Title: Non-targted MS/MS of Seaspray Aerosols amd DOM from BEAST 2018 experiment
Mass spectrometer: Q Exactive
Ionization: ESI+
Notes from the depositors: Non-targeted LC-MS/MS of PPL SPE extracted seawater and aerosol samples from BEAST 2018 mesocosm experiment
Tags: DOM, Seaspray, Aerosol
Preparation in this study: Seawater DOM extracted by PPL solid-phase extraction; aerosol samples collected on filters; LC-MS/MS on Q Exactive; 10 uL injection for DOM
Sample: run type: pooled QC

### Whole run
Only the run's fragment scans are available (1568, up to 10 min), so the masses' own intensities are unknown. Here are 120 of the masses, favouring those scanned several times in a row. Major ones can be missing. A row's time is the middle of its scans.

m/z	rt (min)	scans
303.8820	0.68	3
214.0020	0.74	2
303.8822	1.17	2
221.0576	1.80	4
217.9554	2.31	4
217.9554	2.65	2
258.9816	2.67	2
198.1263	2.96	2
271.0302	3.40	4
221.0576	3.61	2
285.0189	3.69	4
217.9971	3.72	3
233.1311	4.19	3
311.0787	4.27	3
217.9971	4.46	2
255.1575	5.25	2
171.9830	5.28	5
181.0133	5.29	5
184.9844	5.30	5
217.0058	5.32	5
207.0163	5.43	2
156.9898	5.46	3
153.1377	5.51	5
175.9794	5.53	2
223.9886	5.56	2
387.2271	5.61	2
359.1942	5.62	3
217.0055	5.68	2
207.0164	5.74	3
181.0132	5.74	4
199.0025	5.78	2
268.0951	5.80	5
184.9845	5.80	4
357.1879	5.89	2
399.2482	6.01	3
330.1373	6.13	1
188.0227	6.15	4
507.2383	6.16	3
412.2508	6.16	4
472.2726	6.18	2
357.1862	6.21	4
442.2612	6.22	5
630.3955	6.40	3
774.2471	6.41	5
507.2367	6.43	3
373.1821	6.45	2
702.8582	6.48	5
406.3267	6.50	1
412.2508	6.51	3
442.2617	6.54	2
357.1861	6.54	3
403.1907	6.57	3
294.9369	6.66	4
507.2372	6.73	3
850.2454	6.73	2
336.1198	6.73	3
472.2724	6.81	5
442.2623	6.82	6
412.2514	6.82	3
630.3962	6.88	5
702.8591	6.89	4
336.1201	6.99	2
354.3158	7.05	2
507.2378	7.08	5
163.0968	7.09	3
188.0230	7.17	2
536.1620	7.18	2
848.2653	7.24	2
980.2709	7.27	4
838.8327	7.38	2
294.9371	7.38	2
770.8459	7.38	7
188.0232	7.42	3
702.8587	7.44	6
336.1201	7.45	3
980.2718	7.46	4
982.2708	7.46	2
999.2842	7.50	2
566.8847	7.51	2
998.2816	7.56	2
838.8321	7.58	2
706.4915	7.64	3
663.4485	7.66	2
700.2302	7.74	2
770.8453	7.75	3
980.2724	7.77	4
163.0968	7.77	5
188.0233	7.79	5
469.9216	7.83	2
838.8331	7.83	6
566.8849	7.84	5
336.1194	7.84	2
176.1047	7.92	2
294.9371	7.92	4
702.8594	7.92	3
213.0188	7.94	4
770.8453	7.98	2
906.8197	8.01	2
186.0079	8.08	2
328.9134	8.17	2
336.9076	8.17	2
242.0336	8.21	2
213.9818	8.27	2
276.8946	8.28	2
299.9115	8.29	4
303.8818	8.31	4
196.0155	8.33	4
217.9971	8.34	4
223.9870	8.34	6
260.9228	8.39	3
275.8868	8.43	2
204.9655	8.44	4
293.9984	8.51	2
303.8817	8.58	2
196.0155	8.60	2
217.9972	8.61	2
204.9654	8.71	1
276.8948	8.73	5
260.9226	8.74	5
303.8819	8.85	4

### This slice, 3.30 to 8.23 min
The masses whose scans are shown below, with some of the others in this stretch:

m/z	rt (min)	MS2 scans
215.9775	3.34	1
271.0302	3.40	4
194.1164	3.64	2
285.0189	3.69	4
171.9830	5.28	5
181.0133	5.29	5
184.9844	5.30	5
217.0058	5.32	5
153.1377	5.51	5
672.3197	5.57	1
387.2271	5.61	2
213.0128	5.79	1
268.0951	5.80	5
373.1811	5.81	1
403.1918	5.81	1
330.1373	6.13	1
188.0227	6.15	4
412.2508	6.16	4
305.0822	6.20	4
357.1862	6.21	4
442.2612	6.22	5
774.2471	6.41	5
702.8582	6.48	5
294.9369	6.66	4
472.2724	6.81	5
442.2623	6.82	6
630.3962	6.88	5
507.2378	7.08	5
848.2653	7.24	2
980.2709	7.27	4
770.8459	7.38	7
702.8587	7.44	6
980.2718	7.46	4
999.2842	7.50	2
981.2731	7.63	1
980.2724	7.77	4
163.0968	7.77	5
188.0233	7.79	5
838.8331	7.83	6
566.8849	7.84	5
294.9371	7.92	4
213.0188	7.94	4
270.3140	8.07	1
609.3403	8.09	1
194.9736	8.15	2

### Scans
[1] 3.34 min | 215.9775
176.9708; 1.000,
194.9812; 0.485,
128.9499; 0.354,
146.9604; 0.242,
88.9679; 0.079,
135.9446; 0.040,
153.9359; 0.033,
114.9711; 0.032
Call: Likely inorganic or metal-containing ion. (p = 0.65)

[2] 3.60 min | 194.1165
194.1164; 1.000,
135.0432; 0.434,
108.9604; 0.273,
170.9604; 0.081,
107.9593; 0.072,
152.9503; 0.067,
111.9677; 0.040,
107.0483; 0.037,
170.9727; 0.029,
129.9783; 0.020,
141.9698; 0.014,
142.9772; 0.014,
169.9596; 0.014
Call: Composition C11H16NO2+; not identified further.

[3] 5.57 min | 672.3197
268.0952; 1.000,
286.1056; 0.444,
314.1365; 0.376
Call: Ranked ion formulas (unconfirmed): C32H50NO14+, score 0.44.

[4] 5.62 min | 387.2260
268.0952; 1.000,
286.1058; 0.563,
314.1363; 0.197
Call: Ranked ion formulas (unconfirmed): C22H31N2O4+, score 0.19.

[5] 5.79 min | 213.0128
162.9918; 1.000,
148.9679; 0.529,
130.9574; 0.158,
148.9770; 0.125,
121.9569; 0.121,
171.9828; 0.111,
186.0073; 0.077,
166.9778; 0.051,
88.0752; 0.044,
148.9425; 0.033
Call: Likely inorganic or metal-containing ion. (p = 0.80)

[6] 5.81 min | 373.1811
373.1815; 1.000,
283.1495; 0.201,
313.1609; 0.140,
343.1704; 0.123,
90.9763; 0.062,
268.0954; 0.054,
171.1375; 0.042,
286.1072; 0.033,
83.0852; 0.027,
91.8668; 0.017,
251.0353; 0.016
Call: Likely formula C16H30O8 ([M+Na]+, ion C16H30NaO8+). (p = 0.80).
Assigned peaks:
- 83.0852: C6H11+
- 171.1375: C10H19O2+
- 283.1495: C13H24NaO5+ (C3H6O3 lost)
- 313.1609: C14H26NaO6+ (C2H4O2 lost)
- 343.1704: C15H28NaO7+ (CH2O lost)
- 373.1815: C16H30NaO8+ precursor

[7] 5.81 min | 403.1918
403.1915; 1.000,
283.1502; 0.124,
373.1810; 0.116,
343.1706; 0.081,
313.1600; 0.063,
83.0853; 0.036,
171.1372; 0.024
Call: Likely formula C17H32O9 ([M+Na]+, ion C17H32NaO9+). (p = 0.70).
Assigned peaks:
- 83.0853: C6H11+
- 171.1372: C10H19O2+
- 283.1502: C13H24NaO5+
- 313.1600: C14H26NaO6+ (C3H6O3 lost)
- 343.1706: C15H28NaO7+ (C2H4O2 lost)
- 373.1810: C16H30NaO8+ (CH2O lost)
- 403.1915: C17H32NaO9+ precursor

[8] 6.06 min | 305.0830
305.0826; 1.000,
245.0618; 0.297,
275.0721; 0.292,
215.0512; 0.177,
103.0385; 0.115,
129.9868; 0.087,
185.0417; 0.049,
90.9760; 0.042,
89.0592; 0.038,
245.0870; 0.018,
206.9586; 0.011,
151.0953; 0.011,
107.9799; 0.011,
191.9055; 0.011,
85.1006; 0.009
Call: Best ion formula, uncertain: C10H18NaO9+. (p = 0.62).
Assigned peaks:
- 89.0592: C4H9O2+
- 103.0385: C4H7O3+
- 185.0417: C6H10NaO5+
- 215.0512: C7H12NaO6+ (C3H6O3 lost)
- 245.0618: C8H14NaO7+ (C2H4O2 lost)
- 275.0721: C9H16NaO8+ (CH2O lost)
- 305.0826: C10H18NaO9+ precursor

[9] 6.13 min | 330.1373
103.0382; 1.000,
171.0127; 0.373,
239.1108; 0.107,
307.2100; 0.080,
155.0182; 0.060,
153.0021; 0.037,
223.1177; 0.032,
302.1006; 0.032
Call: Best ion formula, uncertain: C11H24NO10+. Another ion of the same compound would help confirm this. (p = 0.60).
Assigned peaks:
- 103.0382: C4H7O3+
- 239.1108: C9H19O7+ (C2H5NO3 lost)

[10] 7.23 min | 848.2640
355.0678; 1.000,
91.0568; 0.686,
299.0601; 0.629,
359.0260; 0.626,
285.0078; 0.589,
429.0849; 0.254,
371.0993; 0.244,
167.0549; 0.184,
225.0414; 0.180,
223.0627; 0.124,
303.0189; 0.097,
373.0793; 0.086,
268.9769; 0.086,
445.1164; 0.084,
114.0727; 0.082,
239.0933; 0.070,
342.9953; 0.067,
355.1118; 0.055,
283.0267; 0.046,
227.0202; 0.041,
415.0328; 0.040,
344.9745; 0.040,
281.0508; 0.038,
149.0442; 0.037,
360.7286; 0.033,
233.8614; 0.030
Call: Likely siloxane background ion. (p = 0.95)

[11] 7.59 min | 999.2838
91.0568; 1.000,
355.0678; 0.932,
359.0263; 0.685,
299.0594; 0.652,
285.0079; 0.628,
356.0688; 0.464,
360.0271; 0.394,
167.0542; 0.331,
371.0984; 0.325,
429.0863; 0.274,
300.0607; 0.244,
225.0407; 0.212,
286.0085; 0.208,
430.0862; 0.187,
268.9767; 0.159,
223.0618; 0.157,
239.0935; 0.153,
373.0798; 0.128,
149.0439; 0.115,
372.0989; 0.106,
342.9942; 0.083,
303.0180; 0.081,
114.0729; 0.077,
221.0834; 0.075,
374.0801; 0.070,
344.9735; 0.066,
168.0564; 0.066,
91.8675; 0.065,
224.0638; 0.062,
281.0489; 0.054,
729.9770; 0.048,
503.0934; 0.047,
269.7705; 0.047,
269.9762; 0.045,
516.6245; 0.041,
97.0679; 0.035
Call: Likely siloxane background ion. (p = 0.95)

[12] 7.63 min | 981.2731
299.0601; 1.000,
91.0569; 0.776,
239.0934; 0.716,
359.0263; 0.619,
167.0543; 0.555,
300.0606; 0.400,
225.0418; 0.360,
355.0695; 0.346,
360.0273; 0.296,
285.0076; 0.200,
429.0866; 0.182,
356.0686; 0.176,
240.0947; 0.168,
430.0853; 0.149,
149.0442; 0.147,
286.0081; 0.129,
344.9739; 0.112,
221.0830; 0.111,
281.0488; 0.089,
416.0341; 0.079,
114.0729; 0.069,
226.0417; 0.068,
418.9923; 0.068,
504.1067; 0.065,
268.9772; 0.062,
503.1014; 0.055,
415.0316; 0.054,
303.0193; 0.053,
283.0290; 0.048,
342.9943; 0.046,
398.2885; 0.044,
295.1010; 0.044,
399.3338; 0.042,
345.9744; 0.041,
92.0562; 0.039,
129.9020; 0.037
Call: Likely siloxane background ion. (p = 0.95)

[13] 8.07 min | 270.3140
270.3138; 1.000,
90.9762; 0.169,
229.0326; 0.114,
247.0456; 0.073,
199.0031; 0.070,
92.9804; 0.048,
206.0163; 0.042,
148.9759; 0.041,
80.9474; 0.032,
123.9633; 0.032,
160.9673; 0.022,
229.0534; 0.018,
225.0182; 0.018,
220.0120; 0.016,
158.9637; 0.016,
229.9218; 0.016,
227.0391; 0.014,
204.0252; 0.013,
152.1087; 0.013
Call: Best ion formula, uncertain: C18H40N+.

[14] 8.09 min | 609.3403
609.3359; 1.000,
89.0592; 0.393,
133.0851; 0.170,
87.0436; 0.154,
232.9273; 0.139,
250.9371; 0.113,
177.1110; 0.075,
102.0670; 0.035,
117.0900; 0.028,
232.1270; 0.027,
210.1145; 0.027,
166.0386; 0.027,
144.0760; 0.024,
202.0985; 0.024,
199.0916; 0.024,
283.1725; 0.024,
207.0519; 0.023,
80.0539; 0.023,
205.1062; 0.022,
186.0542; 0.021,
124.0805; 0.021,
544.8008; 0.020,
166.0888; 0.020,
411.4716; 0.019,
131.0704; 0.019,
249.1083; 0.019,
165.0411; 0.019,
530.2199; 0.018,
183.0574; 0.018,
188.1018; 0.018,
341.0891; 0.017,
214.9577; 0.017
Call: Unknown.

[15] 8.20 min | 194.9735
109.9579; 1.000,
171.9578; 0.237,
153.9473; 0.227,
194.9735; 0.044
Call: Likely inorganic or metal-containing ion. (p = 0.80)

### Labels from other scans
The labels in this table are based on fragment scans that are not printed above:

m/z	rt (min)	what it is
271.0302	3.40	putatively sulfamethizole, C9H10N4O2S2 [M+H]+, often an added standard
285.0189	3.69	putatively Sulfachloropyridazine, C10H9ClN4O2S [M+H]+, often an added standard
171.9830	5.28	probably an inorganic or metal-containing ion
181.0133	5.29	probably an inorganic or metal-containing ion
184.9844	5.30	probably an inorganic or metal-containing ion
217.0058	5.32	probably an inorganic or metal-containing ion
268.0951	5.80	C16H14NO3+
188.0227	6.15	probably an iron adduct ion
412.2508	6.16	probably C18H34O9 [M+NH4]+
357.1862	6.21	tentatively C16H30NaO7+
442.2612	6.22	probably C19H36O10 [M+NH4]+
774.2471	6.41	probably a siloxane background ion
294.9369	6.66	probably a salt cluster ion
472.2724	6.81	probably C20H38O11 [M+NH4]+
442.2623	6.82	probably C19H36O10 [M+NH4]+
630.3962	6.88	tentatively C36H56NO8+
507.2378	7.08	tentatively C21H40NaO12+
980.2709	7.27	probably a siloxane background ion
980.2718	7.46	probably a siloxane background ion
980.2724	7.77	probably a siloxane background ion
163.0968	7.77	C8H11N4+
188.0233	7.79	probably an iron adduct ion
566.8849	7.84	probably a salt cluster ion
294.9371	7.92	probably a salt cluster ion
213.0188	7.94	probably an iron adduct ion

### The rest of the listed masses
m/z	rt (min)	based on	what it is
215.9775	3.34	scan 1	probably an inorganic or metal-containing ion
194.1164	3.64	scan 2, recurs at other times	probably C11H16NO2+ (perhaps background, or a peak's tail)
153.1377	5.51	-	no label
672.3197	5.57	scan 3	no label
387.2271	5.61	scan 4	no label
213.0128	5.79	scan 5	probably an inorganic or metal-containing ion
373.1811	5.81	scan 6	probably C16H30O8 [M+Na]+
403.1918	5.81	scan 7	probably C17H32O9 [M+Na]+
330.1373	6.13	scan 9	tentatively C11H24NO10+
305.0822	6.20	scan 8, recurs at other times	tentatively C10H18NaO9+ (perhaps background, or a peak's tail)
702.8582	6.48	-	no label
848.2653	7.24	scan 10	probably a siloxane background ion
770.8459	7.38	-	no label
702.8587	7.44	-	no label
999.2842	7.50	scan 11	probably a siloxane background ion
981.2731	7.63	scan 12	probably a siloxane background ion
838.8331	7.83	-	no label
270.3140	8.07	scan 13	tentatively C18H40N+
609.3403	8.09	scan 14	no label
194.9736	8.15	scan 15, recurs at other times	probably an inorganic or metal-containing ion (perhaps background, or a peak's tail)